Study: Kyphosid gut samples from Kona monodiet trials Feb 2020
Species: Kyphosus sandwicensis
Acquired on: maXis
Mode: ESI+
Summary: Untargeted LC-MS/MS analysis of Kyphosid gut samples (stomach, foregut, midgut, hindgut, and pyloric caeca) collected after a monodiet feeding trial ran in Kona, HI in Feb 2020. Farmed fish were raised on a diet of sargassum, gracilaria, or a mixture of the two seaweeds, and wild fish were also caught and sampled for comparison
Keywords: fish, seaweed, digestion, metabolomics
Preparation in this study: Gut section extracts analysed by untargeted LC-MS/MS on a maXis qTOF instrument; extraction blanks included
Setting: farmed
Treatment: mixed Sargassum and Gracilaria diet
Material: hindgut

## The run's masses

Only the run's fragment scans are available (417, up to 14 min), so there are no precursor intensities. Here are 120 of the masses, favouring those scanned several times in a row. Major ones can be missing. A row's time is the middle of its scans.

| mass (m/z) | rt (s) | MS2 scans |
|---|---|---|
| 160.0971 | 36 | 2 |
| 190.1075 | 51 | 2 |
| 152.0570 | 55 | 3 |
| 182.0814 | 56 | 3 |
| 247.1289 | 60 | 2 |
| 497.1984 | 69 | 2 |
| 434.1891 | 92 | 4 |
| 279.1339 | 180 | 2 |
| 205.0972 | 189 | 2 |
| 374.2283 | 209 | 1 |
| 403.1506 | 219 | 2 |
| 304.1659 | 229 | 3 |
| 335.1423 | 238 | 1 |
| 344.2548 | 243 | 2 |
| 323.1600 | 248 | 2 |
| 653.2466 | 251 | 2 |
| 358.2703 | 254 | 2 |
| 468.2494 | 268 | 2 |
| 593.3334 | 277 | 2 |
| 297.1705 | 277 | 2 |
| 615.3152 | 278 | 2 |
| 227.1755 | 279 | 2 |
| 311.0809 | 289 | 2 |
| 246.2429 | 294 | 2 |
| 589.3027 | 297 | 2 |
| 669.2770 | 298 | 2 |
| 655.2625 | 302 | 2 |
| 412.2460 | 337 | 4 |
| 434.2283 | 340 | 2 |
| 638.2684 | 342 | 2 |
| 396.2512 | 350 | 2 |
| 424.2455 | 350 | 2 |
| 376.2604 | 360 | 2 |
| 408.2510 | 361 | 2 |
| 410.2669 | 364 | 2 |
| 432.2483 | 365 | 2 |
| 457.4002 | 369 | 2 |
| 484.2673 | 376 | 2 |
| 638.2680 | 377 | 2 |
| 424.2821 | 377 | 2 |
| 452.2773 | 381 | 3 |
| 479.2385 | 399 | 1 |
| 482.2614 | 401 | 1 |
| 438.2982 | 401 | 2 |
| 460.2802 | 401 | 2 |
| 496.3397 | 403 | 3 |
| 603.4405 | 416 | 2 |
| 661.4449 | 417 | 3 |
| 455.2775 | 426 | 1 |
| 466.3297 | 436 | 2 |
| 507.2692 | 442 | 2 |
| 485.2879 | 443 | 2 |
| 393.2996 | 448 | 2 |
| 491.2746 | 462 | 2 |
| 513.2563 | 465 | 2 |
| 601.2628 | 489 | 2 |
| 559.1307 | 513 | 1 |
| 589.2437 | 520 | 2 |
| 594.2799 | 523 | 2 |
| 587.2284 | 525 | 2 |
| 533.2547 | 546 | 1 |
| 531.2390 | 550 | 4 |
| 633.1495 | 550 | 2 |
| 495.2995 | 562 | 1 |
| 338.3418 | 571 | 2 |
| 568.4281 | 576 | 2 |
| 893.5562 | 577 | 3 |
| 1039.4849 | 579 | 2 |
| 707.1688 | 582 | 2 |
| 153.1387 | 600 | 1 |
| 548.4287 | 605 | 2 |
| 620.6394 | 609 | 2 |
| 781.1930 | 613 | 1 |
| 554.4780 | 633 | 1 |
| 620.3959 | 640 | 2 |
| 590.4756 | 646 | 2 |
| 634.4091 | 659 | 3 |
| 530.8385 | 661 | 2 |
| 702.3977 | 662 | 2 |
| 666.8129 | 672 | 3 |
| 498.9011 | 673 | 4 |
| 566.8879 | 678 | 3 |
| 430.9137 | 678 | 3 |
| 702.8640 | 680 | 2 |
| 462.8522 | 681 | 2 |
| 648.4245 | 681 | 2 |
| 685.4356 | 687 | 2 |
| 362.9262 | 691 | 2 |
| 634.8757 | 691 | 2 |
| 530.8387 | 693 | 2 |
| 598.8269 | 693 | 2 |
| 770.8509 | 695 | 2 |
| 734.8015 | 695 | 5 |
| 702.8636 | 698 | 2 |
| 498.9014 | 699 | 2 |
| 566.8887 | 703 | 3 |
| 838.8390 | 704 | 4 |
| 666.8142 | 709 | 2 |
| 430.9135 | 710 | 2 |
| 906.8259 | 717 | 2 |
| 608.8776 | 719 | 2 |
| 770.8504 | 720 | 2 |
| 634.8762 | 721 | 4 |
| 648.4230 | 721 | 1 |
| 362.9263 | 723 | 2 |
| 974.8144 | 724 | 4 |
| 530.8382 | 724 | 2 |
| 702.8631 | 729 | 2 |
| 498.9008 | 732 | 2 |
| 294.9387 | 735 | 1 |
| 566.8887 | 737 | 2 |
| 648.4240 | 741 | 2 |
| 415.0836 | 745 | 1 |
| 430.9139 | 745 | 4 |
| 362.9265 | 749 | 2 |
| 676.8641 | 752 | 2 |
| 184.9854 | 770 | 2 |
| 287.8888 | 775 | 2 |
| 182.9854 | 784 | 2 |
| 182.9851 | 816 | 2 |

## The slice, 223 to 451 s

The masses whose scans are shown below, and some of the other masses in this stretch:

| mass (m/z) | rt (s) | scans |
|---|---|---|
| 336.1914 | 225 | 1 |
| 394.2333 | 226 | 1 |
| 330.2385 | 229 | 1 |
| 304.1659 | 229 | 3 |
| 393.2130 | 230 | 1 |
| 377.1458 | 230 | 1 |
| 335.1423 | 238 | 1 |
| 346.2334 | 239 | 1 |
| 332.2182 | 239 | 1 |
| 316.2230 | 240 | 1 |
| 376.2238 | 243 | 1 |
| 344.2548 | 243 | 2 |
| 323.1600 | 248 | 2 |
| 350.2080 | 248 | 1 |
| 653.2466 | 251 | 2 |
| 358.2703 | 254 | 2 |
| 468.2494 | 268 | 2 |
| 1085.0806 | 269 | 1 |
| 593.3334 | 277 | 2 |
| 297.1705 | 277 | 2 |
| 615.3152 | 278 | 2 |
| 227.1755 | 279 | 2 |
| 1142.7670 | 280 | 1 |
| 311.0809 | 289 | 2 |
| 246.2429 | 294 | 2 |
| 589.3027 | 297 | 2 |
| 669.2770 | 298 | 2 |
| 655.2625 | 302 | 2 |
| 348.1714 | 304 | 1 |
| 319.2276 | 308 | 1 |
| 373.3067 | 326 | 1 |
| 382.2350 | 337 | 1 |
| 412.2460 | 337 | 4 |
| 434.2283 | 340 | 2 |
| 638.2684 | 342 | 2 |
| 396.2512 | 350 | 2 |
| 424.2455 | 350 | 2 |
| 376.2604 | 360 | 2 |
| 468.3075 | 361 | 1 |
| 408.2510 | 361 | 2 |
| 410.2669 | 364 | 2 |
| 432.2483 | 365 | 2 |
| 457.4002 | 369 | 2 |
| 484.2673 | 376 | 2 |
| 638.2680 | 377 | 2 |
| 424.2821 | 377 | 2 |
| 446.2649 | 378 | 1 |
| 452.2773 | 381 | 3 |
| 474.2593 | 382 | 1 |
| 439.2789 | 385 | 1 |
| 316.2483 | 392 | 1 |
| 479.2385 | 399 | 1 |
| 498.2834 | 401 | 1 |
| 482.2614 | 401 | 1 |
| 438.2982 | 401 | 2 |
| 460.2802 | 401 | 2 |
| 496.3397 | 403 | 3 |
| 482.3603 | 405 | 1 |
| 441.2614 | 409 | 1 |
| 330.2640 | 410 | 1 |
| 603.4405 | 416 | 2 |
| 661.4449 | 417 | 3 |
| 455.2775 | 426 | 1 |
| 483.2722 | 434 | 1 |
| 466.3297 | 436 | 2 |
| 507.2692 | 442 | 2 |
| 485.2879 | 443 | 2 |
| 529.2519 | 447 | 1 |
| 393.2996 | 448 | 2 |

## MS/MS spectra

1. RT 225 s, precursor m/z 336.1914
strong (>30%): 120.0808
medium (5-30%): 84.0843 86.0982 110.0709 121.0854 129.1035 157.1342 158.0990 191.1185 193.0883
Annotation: C17H26N3O4+; most likely C17H25N3O4 as [M+H]+. No structure assigned. Confidence 0.97.
Candidates for C17H25N3O4 [M+H]+, with the chance of each:
- 11% Phe-Leu-Gly, CC(C)CC(NC(=O)C(N)Cc1ccccc1)C(=O)NCC(=O)O
- 10% Phe-Ile-Gly, CCC(C)C(NC(=O)C(N)Cc1ccccc1)C(=O)NCC(=O)O
- 79% something else
Assigned peaks:
- 110.0709 = C5H8N3+
- 120.0808 = C8H10N+
- 129.1035 = C6H13N2O+
- 157.1342 = C8H17N2O+
- 191.1185 = C11H15N2O+

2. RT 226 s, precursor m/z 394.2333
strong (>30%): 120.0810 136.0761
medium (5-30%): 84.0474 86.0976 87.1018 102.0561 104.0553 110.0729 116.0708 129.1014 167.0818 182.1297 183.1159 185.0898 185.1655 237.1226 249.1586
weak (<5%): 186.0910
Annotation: C20H32N3O5+; most likely C20H31N3O5 as [M+H]+. No structure assigned. Confidence 0.71.
Assigned peaks:
- 86.0976 = C5H12N+
- 102.0561 = C4H8NO2+
- 116.0708 = C5H10NO2+
- 120.0810 = C8H10N+
- 136.0761 = C8H10NO+
- 167.0818 = C8H11N2O2+
- 182.1297 = C9H16N3O+
- 185.1655 = C10H21N2O+

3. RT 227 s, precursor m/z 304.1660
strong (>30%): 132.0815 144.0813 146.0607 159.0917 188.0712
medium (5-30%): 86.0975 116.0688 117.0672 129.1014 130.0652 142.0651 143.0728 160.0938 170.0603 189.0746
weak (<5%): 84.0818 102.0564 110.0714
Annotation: Tentatively Val-trp, CC(C)C(N)C(=O)NC(Cc1c[nH]c2ccccc12)C(=O)O or a related isomer (C16H21N3O3, [M+H]+). Confidence 0.60. Class: Carboxylic acids and derivatives.
Assigned peaks:
- 84.0818 = C5H10N+
- 86.0975 = C5H12N+
- 110.0714 = C5H8N3+
- 117.0672 = C4H9N2O2+
- 130.0652 = C9H8N+
- 132.0815 = C9H10N+
- 142.0651 = C10H8N+
- 144.0813 = C10H10N+
- 146.0607 = C9H8NO+
- 159.0917 = C10H11N2+
- 170.0603 = C11H8NO+
- 188.0712 = C11H10NO2+

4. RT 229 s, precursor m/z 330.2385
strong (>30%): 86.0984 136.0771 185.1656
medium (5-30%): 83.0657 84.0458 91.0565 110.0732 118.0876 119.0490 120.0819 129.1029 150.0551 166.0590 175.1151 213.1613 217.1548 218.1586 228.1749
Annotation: C16H32N3O4+; most likely C16H31N3O4 as [M+H]+. No structure assigned. A better scan would help confirm this. Confidence 0.93.
Assigned peaks:
- 118.0876 = C5H12NO2+
- 119.0490 = C8H7O+
- 120.0819 = C8H10N+
- 129.1029 = C6H13N2O+
- 136.0771 = C8H10NO+
- 150.0551 = C8H8NO2+
- 185.1656 = C10H21N2O+
- 213.1613 = C11H21N2O2+
- 217.1548 = C10H21N2O3+

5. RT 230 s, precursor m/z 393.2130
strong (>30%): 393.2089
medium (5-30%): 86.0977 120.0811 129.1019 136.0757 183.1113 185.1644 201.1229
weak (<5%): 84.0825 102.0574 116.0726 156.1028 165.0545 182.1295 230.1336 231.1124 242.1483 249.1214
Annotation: Small ions: 156.1028 C8H14NO2+, 136.0757 C8H10NO+, 120.0811 C8H10N+. Commonly read as 136.0757 (tyrosine immonium), 120.0811 (phenylalanine immonium), though other structures fit. No formula scored well. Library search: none.

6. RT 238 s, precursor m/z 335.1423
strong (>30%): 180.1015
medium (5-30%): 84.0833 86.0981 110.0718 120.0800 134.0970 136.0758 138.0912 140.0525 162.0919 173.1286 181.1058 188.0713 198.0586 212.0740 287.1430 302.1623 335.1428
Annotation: Small ions: 136.0758 C8H10NO+, 134.0970 C9H12N+, 110.0718 C5H8N3+. No formula scored well. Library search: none.

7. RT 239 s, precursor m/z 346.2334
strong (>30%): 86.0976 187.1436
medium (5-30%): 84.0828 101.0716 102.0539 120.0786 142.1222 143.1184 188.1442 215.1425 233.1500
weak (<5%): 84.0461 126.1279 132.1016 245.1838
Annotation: C16H32N3O5+; most likely C16H31N3O5 as [M+H]+. No structure assigned. A better scan would help confirm this. Confidence 0.93.
Assigned peaks:
- 86.0976 = C5H12N+
- 101.0716 = C4H9N2O+
- 126.1279 = C8H16N+
- 132.1016 = C6H14NO2+
- 142.1222 = C8H16NO+
- 143.1184 = C7H15N2O+
- 215.1425 = C13H17N3+•
- 233.1500 = C10H21N2O4+

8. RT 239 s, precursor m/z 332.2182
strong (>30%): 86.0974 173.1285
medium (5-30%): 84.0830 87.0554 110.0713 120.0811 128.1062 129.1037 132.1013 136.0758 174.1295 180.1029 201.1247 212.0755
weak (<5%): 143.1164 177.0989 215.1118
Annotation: C15H30N3O5+; most likely C15H29N3O5 as [M+H]+. No structure assigned. Confidence 0.94. Class: Carboxylic acids and derivatives.
Candidates for C15H29N3O5 [M+H]+, with the chance of each:
- 16% Ser-Ile-Ile, CCC(C)C(NC(=O)C(NC(=O)C(N)CO)C(C)CC)C(=O)O
- 10% Ser-Ile-Leu, CCC(C)C(NC(=O)C(N)CO)C(=O)NC(CC(C)C)C(=O)O
- 4% Ser-Leu-Leu, CC(C)CC(NC(=O)C(CC(C)C)NC(=O)C(N)CO)C(=O)O
- 4% Ser-Leu-Ile, CCC(C)C(NC(=O)C(CC(C)C)NC(=O)C(N)CO)C(=O)O
- 66% something else
Assigned peaks:
- 86.0974 = C5H12N+
- 87.0554 = C3H7N2O+
- 110.0713 = C5H8N3+
- 120.0811 = C8H10N+
- 129.1037 = C6H13N2O+
- 136.0758 = C8H10NO+
- 173.1285 = C8H17N2O2+
- 180.1029 = C10H14NO2+
- 201.1247 = C9H17N2O3+

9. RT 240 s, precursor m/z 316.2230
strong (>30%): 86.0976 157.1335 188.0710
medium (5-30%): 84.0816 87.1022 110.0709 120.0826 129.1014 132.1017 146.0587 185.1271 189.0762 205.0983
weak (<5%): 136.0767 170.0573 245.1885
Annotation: C15H30N3O4+; most likely C15H29N3O4 as [M+H]+. No structure assigned. A better scan would help confirm this. Confidence 0.93.
Candidates for C15H29N3O4 [M+H]+, with the chance of each:
- 12% Leu-Ala-Leu, CC(C)CC(N)C(=O)NC(C)C(=O)NC(CC(C)C)C(=O)O
- 88% something else
Assigned peaks:
- 84.0816 = C5H10N+
- 86.0976 = C5H12N+
- 110.0709 = C5H8N3+
- 132.1017 = C6H14NO2+
- 136.0767 = C8H10NO+
- 157.1335 = C8H17N2O+

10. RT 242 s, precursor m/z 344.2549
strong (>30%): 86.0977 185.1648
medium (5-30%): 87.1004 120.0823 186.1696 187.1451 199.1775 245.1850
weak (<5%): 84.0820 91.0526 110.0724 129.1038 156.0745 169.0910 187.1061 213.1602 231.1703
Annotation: C17H34N3O4+; most likely C17H33N3O4 as [M+H]+. No structure assigned. A better scan would help confirm this. Confidence 0.92.
Assigned peaks:
- 86.0977 = C5H12N+
- 110.0724 = C5H8N3+
- 185.1648 = C10H21N2O+
- 187.1451 = C9H19N2O2+
- 213.1602 = C11H21N2O2+

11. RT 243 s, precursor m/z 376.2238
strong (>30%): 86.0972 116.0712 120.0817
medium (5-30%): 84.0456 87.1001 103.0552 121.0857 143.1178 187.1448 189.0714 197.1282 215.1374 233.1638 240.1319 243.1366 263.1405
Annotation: Tentatively Leu-Phe-Pro, CC(C)CC(N)C(=O)NC(Cc1ccccc1)C(=O)N1CCCC1C(=O)O or a related isomer (C20H29N3O4, [M+H]+). Confidence 0.52.
Candidates for C20H29N3O4 [M+H]+, with the chance of each:
- 25% Leu-Phe-Pro, CC(C)CC(N)C(=O)NC(Cc1ccccc1)C(=O)N1CCCC1C(=O)O
- 9% Ile-Phe-Pro, CCC(C)C(N)C(=O)NC(Cc1ccccc1)C(=O)N1CCCC1C(=O)O
- 4% Phe-Leu-Pro, CC(C)CC(NC(=O)C(N)Cc1ccccc1)C(=O)N1CCCC1C(=O)O
- 4% Phe-Ile-Pro, CCC(C)C(NC(=O)C(N)Cc1ccccc1)C(=O)N1CCCC1C(=O)O
- 58% something else
Assigned peaks:
- 84.0456 = C4H6NO+
- 86.0972 = C5H12N+
- 103.0552 = C8H7+
- 116.0712 = C5H10NO2+
- 120.0817 = C8H10N+
- 143.1178 = C7H15N2O+
- 187.1448 = C9H19N2O2+
- 189.0714 = C15H9+
- 197.1282 = C10H17N2O2+
- 243.1366 = C14H17N3O+•
- 263.1405 = C14H19N2O3+

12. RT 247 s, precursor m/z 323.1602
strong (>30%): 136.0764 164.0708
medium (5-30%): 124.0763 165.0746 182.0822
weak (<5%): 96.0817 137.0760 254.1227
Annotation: Tentative composition C16H23N2O5+. Confidence 0.51.
Assigned peaks:
- 96.0817 = C6H10N+
- 124.0763 = C7H10NO+
- 136.0764 = C8H10NO+
- 164.0708 = C9H10NO2+
- 182.0822 = C9H12NO3+

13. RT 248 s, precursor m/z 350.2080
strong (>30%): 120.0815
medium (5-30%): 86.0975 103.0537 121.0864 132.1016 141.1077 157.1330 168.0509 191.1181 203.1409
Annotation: C18H28N3O4+; most likely C18H27N3O4 as [M+H]+. No structure assigned. Confidence 0.99.
Candidates for C18H27N3O4 [M+H]+, with the chance of each:
- 10% Phe-Ala-Ile, CCC(C)C(NC(=O)C(C)NC(=O)C(N)Cc1ccccc1)C(=O)O
- 5% Ala-Phe-Leu, CC(C)CC(NC(=O)C(Cc1ccccc1)NC(=O)C(C)N)C(=O)O
- 85% something else
Assigned peaks:
- 86.0975 = C5H12N+
- 103.0537 = C8H7+
- 120.0815 = C8H10N+
- 132.1016 = C6H14NO2+
- 191.1181 = C11H15N2O+

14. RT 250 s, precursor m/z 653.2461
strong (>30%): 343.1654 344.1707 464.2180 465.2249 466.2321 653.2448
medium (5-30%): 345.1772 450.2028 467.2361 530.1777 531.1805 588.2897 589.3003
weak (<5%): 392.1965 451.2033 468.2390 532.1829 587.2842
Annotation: Tentative composition C33H41N4O6S2+. Confidence 0.68.
Assigned peaks:
- 345.1772 = C14H25N4O6+
- 466.2321 = C30H32N3S+
- 653.2448 = C33H41N4O6S2+ (precursor)

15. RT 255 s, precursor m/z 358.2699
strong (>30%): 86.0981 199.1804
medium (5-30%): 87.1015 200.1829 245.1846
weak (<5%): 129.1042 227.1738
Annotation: The ion is C18H36N3O4+. A better scan would help confirm this. Much of the strong signal is not assigned to this ion.

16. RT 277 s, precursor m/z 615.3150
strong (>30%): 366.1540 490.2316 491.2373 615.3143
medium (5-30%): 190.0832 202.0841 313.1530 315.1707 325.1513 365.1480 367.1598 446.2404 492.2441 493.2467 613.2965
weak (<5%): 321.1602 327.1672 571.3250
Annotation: The ion is C33H44N4NaO6+. Confidence 0.96. Class: Tetrapyrroles and derivatives.
Assigned peaks:
- 190.0832 = C6H12N3O4+
- 202.0841 = C10H13NNaO2+
- 313.1530 = C16H22N2NaO3+
- 315.1707 = C18H23N2O3+
- 321.1602 = C20H21N2O2+
- 325.1513 = C14H21N4O5+
- 327.1672 = C14H23N4O5+
- 366.1540 = C16H22N4O6+•
- 446.2404 = C22H35N2NaO6+•
- 490.2316 = C26H33N3NaO5+
- 492.2441 = C32H32N2O3+•
- 615.3143 = C33H44N4NaO6+ (precursor)

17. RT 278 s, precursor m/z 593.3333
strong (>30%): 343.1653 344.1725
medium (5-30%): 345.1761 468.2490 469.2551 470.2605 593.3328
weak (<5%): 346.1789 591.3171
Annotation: The ion is C33H45N4O6+. A better scan would help confirm this.

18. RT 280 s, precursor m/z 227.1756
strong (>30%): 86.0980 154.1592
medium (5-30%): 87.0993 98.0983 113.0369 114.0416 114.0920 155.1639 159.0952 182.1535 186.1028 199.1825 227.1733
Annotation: Tentative composition C12H23N2O2+. The call may need more than this one scan. Much of the strong signal is not assigned to this ion.

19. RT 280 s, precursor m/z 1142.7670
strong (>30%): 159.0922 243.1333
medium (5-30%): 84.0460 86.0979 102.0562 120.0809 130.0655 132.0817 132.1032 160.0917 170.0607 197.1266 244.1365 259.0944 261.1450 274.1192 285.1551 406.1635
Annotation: Small ions: 159.0922 C10H11N2+, 132.0817 C9H10N+, 130.0655 C9H8N+, 120.0809 C8H10N+. Commonly read as 159.0922 (tryptophan immonium), 130.0655 (indole methylene), 120.0809 (phenylalanine immonium), though other structures fit. No formula scored well. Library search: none.

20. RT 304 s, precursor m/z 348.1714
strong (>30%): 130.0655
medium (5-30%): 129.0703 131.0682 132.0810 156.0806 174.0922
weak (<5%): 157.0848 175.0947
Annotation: C21H22N3O2+; most likely C21H21N3O2 as [M+H]+. No structure assigned. Confidence 0.93.
Candidates for C21H21N3O2 [M+H]+, with the chance of each:
- 14% O=C(Cc1c[nH]c2ccccc12)NC(CO)Cc1c[nH]c2ccccc12 (in silico)
- 86% something else
Assigned peaks:
- 129.0703 = C10H9+
- 130.0655 = C9H8N+
- 132.0810 = C9H10N+
- 156.0806 = C11H10N+
- 174.0922 = C11H12NO+

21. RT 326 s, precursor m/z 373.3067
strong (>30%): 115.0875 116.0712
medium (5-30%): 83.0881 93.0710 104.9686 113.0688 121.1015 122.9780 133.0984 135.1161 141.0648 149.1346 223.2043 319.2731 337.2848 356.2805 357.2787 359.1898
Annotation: C20H41N2O4+; most likely C20H40N2O4 as [M+H]+. No structure assigned. Confidence 0.95.
Candidates for C20H40N2O4 [M+H]+, with the chance of each:
- 18% CCCCCCCCCCCCC(O)CC(=O)NC(CCCN)C(=O)O (in silico)
- 82% something else
Assigned peaks:
- 93.0710 = C7H9+
- 115.0875 = C5H11N2O+
- 116.0712 = C5H10NO2+
- 121.1015 = C9H13+
- 133.0984 = C5H13N2O2+
- 356.2805 = C20H38NO4+ (loss of NH3)

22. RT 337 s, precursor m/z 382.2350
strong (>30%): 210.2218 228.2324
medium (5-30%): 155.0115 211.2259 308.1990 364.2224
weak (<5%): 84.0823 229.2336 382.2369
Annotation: Tentative composition C17H37NO6P+. Confidence 0.66.
Assigned peaks:
- 155.0115 = C3H8O5P+
- 210.2218 = C14H28N+
- 228.2324 = C14H30NO+
- 308.1990 = C14H31NO4P+ (loss of C3H6O2)
- 382.2369 = C17H37NO6P+ (precursor)

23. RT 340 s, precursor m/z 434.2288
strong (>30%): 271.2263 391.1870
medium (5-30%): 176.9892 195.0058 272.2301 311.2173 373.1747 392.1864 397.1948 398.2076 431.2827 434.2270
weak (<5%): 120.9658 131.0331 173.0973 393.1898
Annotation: Lipid LPE 13:0 (C18H38NO7P, [M+Na]+); chains and positions are not fixed. This ion alone may not settle the call. Confidence 0.90.
Assigned peaks:
- 173.0973 = C12H13O+
- 391.1870 = C16H33NaO7P+ (loss of C2H5N)
- 434.2270 = C18H38NNaO7P+ (precursor)

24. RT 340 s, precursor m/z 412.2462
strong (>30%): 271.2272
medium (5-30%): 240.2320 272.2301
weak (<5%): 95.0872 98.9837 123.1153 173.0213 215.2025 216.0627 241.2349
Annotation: Appears at about the same time as scan 23, and the two masses fit one molecule, C18H38NO7P, as [M+Na]+ there and [M+H]+ here. Lipid: LPE 13:0 (C18H38NO7P, [M+H]+). Branching and the place of the chain on the backbone are not determined.
Assigned peaks:
- 240.2320 = C15H30NO+
- 271.2272 = C16H31O3+

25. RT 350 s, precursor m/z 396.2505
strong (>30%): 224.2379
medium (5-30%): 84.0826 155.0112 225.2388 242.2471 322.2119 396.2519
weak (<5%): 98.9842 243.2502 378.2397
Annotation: Formula candidates: C18H39NO6P+ 0.86. The first would be C18H38NO6P as [M+H]+. If C18H39NO6P+: fragments: 224.2379 C15H30N+, 155.0112 C3H8O5P+, 98.9842 H4O4P+. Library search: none.

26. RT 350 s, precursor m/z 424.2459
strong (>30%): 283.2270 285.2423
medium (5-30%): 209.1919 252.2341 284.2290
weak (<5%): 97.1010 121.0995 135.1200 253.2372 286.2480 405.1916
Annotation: [M+H]+ of LPE 14:1, C19H38NO7P (rule-based lipid annotation).
Assigned peaks:
- 283.2270 = C17H31O3+

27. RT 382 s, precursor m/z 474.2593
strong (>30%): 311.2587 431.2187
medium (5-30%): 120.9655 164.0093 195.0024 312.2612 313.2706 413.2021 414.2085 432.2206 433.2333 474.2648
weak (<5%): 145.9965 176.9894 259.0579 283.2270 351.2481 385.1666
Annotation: Lipid LPE 16:1 (C21H42NO7P, [M+Na]+); chains and positions are not fixed. This ion alone may not settle the call. Confidence 0.91.
Assigned peaks:
- 164.0093 = C2H8NNaO4P+
- 311.2587 = C19H35O3+
- 431.2187 = C19H37NaO7P+ (loss of C2H5N)
- 433.2333 = C19H39NaO7P+ (loss of C2H3N)
- 474.2648 = C21H42NNaO7P+ (precursor)

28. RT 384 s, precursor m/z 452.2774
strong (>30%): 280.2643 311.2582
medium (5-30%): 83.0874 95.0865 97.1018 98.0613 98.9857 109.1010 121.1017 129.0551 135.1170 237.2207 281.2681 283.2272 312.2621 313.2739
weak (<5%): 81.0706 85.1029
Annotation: Elutes with scan 27, and together they fit one molecule, C21H42NO7P, as [M+Na]+ there and [M+H]+ here. [M+H]+ of LPE 16:1, C21H42NO7P (rule-based lipid annotation).
Assigned peaks:
- 81.0706 = C6H9+
- 95.0865 = C7H11+
- 97.1018 = C7H13+
- 98.0613 = C5H8NO+
- 109.1010 = C8H13+
- 121.1017 = C9H13+
- 129.0551 = C6H9O3+
- 135.1170 = C10H15+
- 280.2643 = C18H34NO+
- 283.2272 = C17H31O3+
- 311.2582 = C19H35O3+
- 313.2739 = C19H37O3+

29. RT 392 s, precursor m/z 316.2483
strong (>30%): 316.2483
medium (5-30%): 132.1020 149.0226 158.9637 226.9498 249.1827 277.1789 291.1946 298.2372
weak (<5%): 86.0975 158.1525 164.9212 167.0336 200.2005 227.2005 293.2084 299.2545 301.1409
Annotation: The ion is C17H34NO4+.

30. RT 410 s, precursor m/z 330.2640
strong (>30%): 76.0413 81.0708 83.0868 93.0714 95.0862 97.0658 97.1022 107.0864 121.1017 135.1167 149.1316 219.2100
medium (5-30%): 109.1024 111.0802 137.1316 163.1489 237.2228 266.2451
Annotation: The ion is C18H36NO4+. Confidence 1.00.
Assigned peaks:
- 81.0708 = C6H9+
- 83.0868 = C6H11+
- 95.0862 = C7H11+
- 97.0658 = C6H9O+
- 97.1022 = C7H13+
- 107.0864 = C8H11+
- 109.1024 = C8H13+
- 111.0802 = C7H11O+
- 121.1017 = C9H13+
- 135.1167 = C10H15+
- 163.1489 = C12H19+
- 237.2228 = C16H29O+ (loss of C2H7NO3)

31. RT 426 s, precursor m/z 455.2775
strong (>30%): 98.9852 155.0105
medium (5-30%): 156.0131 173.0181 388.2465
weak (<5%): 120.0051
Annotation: C21H44O8P+; most likely C21H43O8P as [M+H]+. No structure assigned. Confidence 0.93. Class: Glycerophospholipids.
Assigned peaks:
- 98.9852 = H4O4P+
- 155.0105 = C3H8O5P+

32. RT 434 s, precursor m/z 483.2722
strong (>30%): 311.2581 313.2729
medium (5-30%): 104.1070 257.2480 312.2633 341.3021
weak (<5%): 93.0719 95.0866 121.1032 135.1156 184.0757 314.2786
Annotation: C22H44O9P+; most likely C22H43O9P as [M+H]+. No structure assigned. A better scan would help confirm this. Confidence 0.92.
Assigned peaks:
- 95.0866 = C7H11+
- 257.2480 = C16H33O2+
- 311.2581 = C19H35O3+

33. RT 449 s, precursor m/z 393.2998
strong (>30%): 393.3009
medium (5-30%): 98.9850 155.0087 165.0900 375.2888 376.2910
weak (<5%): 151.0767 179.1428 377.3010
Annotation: C24H41O4+; most likely C24H40O4 as [M+H]+. No structure assigned.

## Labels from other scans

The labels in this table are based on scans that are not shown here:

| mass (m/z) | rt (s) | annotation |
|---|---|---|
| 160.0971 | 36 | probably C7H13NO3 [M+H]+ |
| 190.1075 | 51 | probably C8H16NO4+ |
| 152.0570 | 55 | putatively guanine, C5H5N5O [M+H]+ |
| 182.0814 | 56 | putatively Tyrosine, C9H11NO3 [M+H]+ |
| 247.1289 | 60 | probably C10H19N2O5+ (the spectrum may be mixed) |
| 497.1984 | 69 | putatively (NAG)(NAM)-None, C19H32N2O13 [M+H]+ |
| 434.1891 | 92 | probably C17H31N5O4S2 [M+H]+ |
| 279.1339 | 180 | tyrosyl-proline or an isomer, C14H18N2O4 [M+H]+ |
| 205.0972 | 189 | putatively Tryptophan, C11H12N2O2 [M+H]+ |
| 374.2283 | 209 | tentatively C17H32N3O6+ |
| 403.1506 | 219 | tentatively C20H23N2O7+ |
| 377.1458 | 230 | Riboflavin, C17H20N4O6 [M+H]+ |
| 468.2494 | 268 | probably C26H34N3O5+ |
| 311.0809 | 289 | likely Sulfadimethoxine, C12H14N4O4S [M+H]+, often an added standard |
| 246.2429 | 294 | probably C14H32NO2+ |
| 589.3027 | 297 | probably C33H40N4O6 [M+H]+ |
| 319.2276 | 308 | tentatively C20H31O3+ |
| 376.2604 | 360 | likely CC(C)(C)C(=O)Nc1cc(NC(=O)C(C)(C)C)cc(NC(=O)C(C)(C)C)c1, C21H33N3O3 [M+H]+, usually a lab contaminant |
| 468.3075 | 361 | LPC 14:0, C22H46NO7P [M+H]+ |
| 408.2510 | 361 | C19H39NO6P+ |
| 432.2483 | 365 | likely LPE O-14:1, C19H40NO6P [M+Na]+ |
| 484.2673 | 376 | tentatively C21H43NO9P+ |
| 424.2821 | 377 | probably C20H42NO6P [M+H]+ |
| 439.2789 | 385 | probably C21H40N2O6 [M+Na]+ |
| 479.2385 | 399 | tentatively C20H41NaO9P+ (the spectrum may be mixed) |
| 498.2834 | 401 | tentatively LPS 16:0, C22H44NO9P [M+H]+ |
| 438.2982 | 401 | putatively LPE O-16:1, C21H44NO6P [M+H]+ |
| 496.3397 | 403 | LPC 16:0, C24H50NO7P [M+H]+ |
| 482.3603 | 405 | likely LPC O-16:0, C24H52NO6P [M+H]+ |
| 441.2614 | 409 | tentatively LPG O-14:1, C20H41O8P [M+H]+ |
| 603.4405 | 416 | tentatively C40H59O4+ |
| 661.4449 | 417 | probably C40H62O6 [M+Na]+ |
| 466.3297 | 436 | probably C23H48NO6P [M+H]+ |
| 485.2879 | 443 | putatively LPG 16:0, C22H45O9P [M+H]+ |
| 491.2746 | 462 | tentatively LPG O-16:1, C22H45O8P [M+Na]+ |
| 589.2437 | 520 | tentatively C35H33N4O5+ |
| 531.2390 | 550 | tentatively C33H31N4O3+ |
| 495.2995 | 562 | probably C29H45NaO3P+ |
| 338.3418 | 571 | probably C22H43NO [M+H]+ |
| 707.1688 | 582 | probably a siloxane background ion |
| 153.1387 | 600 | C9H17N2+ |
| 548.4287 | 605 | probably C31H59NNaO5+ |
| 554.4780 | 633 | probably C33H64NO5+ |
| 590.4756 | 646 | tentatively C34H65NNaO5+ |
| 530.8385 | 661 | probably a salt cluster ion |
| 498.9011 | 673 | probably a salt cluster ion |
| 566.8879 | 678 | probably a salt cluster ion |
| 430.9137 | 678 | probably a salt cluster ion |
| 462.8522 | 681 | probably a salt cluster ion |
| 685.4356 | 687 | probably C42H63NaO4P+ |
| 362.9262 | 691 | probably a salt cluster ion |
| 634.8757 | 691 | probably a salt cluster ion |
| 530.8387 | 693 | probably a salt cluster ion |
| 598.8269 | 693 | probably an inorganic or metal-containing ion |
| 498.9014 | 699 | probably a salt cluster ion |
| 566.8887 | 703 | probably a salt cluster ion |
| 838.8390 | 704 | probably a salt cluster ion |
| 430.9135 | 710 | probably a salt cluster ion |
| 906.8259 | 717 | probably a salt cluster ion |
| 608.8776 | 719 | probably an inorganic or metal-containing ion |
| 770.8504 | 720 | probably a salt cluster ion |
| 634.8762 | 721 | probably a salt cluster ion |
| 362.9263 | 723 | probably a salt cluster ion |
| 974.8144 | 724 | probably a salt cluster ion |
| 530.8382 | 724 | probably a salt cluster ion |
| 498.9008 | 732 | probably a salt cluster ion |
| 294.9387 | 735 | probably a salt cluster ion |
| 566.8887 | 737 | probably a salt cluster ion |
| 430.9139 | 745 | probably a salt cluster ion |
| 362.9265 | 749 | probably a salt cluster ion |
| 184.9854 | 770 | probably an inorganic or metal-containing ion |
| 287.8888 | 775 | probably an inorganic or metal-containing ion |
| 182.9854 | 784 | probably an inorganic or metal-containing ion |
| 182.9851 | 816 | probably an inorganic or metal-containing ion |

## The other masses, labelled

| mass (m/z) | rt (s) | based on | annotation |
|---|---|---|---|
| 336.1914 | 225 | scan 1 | probably C17H25N3O4 [M+H]+ |
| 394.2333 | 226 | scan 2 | probably C20H31N3O5 [M+H]+ |
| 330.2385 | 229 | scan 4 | probably C16H31N3O4 [M+H]+ |
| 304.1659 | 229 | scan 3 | tentatively Val-trp or an isomer, C16H21N3O3 [M+H]+ |
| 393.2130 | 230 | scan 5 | unlabelled |
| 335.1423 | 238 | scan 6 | unlabelled |
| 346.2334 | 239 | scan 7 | probably C16H31N3O5 [M+H]+ |
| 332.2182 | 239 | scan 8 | probably C15H29N3O5 [M+H]+ |
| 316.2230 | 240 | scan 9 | probably C15H29N3O4 [M+H]+ |
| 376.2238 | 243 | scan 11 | tentatively Leu-Phe-Pro or an isomer, C20H29N3O4 [M+H]+ |
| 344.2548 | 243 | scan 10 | probably C17H33N3O4 [M+H]+ |
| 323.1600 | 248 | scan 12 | tentatively C16H23N2O5+ |
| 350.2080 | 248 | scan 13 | probably C18H27N3O4 [M+H]+ |
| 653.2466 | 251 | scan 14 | tentatively C33H41N4O6S2+ |
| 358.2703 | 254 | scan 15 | probably C18H36N3O4+ (the spectrum may be mixed) |
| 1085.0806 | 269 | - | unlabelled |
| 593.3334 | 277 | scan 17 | probably C33H45N4O6+ |
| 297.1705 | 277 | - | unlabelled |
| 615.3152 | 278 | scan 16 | C33H44N4NaO6+ |
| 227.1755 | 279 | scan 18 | tentatively C12H23N2O2+ (the spectrum may be mixed) |
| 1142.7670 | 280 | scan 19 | unlabelled |
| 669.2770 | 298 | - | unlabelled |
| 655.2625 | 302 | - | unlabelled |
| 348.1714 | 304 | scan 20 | probably C21H21N3O2 [M+H]+ |
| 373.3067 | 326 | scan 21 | probably C20H40N2O4 [M+H]+ |
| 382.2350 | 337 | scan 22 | tentatively C17H37NO6P+ |
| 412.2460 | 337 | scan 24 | LPE 13:0, C18H38NO7P [M+H]+ |
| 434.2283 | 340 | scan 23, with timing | probably [M+Na]+ of the molecule that gives 412.2460 (LPE 13:0) |
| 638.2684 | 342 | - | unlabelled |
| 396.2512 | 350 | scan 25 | unlabelled |
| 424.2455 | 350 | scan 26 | LPE 14:1, C19H38NO7P [M+H]+ |
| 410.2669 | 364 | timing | probably [M+H]+ of the molecule that gives 432.2483 (likely LPE O-14:1) |
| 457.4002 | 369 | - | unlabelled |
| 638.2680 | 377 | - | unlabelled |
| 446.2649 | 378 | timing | probably [M+Na]+ of the molecule that gives 424.2821 (C20H42NO6P) |
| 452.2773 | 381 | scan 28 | LPE 16:1, C21H42NO7P [M+H]+ |
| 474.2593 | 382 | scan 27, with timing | probably [M+Na]+ of the molecule that gives 452.2773 (LPE 16:1) |
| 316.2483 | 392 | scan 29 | probably C17H34NO4+ |
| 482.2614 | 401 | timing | probably [M+2Na-H]+ of the molecule that gives 438.2982 (putatively LPE O-16:1) |
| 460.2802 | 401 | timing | probably [M+Na]+ of the molecule that gives 438.2982 (putatively LPE O-16:1) |
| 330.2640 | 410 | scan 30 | C18H36NO4+ |
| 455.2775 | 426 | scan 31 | probably C21H43O8P [M+H]+ |
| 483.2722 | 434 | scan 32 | probably C22H43O9P [M+H]+ |
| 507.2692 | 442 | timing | probably [M+Na]+ of the molecule that gives 485.2879 (putatively LPG 16:0) |
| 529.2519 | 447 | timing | probably [M+2Na-H]+ of the molecule that gives 485.2879 (putatively LPG 16:0) |
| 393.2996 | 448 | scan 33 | probably C24H40O4 [M+H]+ |
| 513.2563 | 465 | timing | probably [M+2Na-H]+ of the molecule that gives 491.2746 (tentatively LPG O-16:1) |
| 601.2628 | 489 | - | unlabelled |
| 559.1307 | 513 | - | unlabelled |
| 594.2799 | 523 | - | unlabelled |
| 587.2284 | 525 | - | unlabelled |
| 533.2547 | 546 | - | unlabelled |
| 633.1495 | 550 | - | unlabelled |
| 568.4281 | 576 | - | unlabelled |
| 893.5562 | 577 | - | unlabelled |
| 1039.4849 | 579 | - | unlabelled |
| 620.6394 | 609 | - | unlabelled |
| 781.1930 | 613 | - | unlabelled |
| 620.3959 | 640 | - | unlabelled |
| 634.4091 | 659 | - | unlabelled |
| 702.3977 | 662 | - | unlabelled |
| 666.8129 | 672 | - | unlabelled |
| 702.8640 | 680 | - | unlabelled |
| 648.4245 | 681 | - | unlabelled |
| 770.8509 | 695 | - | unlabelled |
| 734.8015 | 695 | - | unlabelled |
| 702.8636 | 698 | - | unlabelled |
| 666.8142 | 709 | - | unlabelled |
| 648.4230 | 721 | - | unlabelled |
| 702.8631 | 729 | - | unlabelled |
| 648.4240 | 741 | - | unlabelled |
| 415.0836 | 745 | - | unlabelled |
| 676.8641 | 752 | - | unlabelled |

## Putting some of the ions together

- At 337 s, 2 masses probably come from one molecule, LPE 13:0 (C18H38NO7P): 412.2460 [M+H]+ and 434.2283 [M+Na]+.
- At 365 s, 2 masses probably come from one molecule, likely LPE O-14:1 (C19H40NO6P): 432.2483 [M+Na]+ and 410.2669 [M+H]+.
- At 377 s, 2 masses probably come from one molecule, C20H42NO6P: 424.2821 [M+H]+ and 446.2649 [M+Na]+.
- At 381 s, 2 masses probably come from one molecule, LPE 16:1 (C21H42NO7P): 452.2773 [M+H]+ and 474.2593 [M+Na]+.
- At 401 s, 3 masses probably come from one molecule, putatively LPE O-16:1 (C21H44NO6P): 438.2982 [M+H]+, 460.2802 [M+Na]+ and 482.2614 [M+2Na-H]+.
- At 443 s, 3 masses probably come from one molecule, putatively LPG 16:0 (C22H45O9P): 485.2879 [M+H]+, 507.2692 [M+Na]+ and 529.2519 [M+2Na-H]+.
- At 462 s, 2 masses probably come from one molecule, tentatively LPG O-16:1 (C22H45O8P): 491.2746 [M+Na]+ and 513.2563 [M+2Na-H]+.